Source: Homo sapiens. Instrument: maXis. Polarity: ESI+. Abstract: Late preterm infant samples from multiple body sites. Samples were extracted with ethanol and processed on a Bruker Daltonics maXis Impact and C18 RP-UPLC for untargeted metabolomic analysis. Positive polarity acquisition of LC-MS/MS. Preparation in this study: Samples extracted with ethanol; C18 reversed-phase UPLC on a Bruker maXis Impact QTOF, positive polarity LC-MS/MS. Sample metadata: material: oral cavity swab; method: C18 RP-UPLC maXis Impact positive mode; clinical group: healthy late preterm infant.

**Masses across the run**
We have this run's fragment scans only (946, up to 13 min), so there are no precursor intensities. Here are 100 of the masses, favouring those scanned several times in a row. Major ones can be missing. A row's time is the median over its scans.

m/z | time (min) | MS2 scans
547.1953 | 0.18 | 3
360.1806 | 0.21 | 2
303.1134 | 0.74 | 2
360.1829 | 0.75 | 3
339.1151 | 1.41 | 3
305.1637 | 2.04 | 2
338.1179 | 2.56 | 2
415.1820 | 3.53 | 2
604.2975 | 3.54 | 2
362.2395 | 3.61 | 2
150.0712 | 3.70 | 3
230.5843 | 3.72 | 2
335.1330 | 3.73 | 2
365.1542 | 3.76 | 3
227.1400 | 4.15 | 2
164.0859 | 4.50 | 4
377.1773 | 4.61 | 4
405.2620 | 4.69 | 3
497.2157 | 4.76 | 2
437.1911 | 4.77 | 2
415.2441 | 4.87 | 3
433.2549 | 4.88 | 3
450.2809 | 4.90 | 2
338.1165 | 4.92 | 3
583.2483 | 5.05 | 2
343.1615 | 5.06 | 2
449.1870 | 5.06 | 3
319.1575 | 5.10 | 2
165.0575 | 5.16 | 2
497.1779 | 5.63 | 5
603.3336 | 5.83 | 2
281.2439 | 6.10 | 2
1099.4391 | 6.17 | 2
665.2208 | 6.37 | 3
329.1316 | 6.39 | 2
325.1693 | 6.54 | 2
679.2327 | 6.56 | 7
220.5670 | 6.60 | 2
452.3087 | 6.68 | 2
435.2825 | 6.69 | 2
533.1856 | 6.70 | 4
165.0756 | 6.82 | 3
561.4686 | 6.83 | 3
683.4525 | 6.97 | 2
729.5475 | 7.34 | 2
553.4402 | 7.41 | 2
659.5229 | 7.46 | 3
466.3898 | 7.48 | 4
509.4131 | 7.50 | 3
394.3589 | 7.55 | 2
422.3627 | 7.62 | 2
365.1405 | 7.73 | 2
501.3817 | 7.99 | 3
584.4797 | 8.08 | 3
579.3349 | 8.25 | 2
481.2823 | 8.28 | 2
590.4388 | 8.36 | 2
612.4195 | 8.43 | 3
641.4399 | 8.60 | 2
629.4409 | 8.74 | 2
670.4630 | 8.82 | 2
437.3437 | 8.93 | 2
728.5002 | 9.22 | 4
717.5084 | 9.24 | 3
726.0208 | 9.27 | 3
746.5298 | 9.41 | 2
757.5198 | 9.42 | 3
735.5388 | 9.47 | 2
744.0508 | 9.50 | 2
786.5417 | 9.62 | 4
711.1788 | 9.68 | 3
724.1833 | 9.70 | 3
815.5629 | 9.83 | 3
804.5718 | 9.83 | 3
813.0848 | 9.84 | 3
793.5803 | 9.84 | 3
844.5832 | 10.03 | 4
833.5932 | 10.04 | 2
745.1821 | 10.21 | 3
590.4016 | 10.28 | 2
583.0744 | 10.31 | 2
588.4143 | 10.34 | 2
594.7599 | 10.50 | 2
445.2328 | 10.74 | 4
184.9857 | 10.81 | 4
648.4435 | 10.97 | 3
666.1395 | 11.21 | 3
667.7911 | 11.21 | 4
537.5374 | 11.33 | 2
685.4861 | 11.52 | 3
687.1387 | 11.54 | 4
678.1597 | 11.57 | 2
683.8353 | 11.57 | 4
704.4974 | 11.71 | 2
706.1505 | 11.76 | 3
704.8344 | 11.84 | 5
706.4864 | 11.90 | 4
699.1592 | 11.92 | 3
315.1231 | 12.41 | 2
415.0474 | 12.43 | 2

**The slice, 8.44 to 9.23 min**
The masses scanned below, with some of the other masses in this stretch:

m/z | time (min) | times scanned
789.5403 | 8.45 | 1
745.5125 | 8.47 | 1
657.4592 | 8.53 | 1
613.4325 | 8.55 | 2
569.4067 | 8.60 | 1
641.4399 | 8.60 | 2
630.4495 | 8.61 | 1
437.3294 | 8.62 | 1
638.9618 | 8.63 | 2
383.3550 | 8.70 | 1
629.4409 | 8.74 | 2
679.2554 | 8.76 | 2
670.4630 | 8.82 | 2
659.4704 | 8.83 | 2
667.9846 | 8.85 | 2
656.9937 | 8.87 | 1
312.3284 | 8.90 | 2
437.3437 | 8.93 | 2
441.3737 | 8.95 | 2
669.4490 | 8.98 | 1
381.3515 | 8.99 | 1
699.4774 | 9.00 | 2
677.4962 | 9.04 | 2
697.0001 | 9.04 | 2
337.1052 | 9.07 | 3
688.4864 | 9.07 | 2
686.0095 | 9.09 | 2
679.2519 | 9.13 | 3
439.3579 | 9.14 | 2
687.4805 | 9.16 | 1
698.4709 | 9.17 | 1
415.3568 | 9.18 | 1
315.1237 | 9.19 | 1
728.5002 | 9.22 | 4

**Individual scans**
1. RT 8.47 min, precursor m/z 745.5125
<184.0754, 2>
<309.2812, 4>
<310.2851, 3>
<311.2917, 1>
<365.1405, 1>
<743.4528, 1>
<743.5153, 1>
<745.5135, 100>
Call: Candidate ion formulas, none certain: C40H73O12+ 0.09. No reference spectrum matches.

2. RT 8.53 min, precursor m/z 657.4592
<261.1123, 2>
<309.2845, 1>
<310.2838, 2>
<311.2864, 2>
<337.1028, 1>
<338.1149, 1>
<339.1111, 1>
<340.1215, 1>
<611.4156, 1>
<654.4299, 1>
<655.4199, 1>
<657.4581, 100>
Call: Ion formula probably C34H66NaO10+. A better scan would help confirm this.

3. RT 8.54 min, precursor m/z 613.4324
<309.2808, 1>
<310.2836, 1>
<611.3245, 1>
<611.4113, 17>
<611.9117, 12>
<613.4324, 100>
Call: Ion formula probably C32H62NaO9+. Another ion of the same compound would help confirm this.

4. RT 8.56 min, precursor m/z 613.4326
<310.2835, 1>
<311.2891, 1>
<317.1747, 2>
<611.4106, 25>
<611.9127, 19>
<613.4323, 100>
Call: The ion is C32H62NaO9+. Another ion of the same compound would help confirm this.

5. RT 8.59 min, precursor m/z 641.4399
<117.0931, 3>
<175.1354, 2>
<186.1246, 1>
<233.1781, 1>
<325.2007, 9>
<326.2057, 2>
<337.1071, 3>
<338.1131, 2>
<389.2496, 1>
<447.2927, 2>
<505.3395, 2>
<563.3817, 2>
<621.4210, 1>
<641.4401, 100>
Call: Low-mass fragments fit 117.0931 C6H13O2+. No confident formula. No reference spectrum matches.

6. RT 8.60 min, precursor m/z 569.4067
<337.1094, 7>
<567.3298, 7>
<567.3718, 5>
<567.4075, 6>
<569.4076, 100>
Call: Ion formula probably C30H58NaO8+. Another ion of the same compound would help confirm this.

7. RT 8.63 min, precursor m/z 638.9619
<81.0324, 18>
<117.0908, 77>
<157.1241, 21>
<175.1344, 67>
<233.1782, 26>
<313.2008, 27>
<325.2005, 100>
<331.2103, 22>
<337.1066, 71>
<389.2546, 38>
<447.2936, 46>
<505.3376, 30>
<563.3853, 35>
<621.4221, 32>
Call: No confident formula. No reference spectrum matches.

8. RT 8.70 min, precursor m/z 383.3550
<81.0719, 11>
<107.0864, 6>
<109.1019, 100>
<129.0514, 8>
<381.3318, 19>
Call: Likely formula C24H46O3 ([M+H]+, ion C24H47O3+).
Fragment ions:
- m/z 81.0719 C6H9+
- m/z 107.0864 C8H11+
- m/z 109.1019 C8H13+

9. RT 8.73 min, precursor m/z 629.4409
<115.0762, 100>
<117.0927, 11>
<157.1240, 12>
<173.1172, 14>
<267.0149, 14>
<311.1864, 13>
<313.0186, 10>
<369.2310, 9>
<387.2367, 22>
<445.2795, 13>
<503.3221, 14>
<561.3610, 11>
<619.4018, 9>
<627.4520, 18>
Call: Ion formula probably C36H62NaO7+. A better scan would help confirm this.
Fragment ions:
- m/z 115.0762 C6H11O2+
- m/z 117.0927 C6H13O2+
- m/z 157.1240 C9H17O2+
- m/z 173.1172 C9H17O3+
- m/z 369.2310 C20H33O6+

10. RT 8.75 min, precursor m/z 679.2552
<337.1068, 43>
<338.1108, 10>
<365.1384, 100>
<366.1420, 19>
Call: Candidate ion formulas, none certain: C40H39O10+ 0.14. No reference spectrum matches.

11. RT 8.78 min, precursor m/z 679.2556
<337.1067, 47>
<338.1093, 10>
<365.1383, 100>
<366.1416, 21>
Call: Candidate ion formulas, none certain: C33H43O15+ 0.19. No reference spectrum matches.

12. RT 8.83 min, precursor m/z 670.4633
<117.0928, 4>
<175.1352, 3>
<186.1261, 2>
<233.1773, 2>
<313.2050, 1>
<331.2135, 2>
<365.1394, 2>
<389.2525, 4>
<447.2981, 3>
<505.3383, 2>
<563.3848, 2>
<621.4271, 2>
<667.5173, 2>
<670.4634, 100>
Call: Low-mass fragments fit 117.0928 C6H13O2+. No confident formula. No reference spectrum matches.

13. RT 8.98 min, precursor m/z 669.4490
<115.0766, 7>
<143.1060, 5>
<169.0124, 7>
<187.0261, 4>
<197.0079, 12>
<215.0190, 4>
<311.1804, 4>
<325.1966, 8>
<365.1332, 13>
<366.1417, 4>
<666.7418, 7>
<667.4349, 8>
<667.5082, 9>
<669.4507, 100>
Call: Ion formula probably C35H67NaO8P+. Another ion of the same compound would help confirm this.

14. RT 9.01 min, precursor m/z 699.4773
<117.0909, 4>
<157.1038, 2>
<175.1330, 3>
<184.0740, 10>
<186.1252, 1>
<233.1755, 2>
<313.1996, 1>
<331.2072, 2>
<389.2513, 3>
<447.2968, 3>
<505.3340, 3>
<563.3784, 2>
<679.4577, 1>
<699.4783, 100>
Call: Ion formula probably C38H69NO8P+. The selected precursor is its M+1 isotope peak.

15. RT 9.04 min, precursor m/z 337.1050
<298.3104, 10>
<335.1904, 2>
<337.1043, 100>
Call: Ion formula probably C18H18NaO5+. A better scan would help confirm this.

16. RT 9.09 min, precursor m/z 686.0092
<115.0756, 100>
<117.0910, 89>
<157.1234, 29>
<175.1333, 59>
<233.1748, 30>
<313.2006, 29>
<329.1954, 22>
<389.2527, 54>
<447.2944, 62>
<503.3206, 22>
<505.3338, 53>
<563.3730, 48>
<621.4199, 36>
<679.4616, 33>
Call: No confident formula. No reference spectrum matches.

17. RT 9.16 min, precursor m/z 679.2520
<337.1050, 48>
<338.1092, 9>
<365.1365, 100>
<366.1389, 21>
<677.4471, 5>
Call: Candidate ion formulas, none certain: C40H39O10+ 0.10. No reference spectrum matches.

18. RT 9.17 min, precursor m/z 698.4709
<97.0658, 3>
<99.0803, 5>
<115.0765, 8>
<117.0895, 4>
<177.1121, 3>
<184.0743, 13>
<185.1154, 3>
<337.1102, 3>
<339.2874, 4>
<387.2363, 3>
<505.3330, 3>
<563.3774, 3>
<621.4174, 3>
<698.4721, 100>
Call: Probably PC 30:4, C38H68NO8P, as [M+H]+.
Fragment ions:
- m/z 97.0658 C6H9O+
- m/z 99.0803 C6H11O+
- m/z 115.0765 C6H11O2+
- m/z 117.0895 C6H13O2+
- m/z 185.1154 C10H17O3+
- m/z 339.2874 C21H39O3+
- m/z 505.3330 C26H50O7P+ (loss of C12H19NO)
- m/z 563.3774 C29H56O8P+ (loss of C9H13N)
- m/z 698.4721 precursor

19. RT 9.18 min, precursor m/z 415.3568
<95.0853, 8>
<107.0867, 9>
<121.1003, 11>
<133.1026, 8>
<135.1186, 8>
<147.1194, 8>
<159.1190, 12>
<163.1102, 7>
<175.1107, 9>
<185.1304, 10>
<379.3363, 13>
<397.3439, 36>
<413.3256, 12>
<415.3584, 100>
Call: Ion formula probably C28H47O2+. Class: Steroids and steroid derivatives.
Candidates for C28H46O2 [M+H]+, with the chance of each:
- C=C(CCC(C)C1CCC2C3C(O)C(O)C4=CCCCC4(C)C3CCC12C)C(C)C 13%
- CC(C)CCCC(C)C1CC(=O)C2=C3C(C)CC4CC(O)CCC4(C)C3CCC21C 12%
- CC(C)CCCC(C)C1CCC2C3C(C=O)C=C4CC(O)CCC4(C)C3CCC12C 10%
- none of these 65%
Fragment ions:
- m/z 95.0853 C7H11+
- m/z 107.0867 C8H11+
- m/z 121.1003 C9H13+
- m/z 133.1026 C10H13+
- m/z 135.1186 C10H15+
- m/z 159.1190 C12H15+
- m/z 163.1102 C11H15O+
- m/z 175.1107 C12H15O+
- m/z 379.3363 C28H43+ (loss of 2 H2O)
- m/z 397.3439 C28H45O+ (loss of H2O)
- m/z 415.3584 precursor

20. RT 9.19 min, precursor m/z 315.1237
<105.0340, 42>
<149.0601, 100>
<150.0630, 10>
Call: Likely Diethylene glycol dibenzoate, O=C(OCCOCCOC(=O)c1ccccc1)c1ccccc1 or a close isomer (C18H18O5, [M+H]+).
Candidates for C18H18O5 [M+H]+, with the chance of each:
- Diethylene glycol dibenzoate, O=C(OCCOCCOC(=O)c1ccccc1)c1ccccc1 42%
- none of these 58%
Fragment ions:
- m/z 105.0340 C7H5O+
- m/z 149.0601 C9H9O2+ (loss of C9H10O3)

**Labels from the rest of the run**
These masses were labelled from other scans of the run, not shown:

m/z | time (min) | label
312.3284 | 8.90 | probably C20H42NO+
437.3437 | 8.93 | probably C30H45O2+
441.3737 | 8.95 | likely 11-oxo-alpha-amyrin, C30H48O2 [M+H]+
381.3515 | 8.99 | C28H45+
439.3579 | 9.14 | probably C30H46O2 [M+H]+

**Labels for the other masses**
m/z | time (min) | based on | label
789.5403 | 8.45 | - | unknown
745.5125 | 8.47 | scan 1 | unknown
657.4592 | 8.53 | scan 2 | tentatively C34H66NaO10+
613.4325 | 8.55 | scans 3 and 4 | tentatively C32H62NaO9+
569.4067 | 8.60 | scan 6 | tentatively C30H58NaO8+
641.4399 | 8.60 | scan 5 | unknown
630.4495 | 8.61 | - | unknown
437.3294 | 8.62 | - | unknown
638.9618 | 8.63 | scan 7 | unknown
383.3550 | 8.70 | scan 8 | probably C24H46O3 [M+H]+
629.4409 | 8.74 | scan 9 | tentatively C36H62NaO7+
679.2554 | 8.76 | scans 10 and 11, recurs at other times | unknown (perhaps background, or a peak's tail)
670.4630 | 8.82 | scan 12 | unknown
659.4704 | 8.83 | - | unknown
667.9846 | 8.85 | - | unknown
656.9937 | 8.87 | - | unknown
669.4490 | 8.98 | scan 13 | tentatively C35H67NaO8P+
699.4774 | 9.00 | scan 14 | perhaps an isotope peak of C38H69NO8P+
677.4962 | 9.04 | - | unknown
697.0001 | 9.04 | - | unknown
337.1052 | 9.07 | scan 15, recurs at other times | tentatively C18H18NaO5+ (perhaps background, or a peak's tail)
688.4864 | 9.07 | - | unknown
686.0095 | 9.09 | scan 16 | unknown
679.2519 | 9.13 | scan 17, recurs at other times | unknown (perhaps background, or a peak's tail)
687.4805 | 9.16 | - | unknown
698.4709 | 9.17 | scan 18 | likely PC 30:4, C38H68NO8P [M+H]+
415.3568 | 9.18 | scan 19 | tentatively C28H47O2+
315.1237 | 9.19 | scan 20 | likely Diethylene glycol dibenzoate or an isomer, C18H18O5 [M+H]+, usually a lab contaminant
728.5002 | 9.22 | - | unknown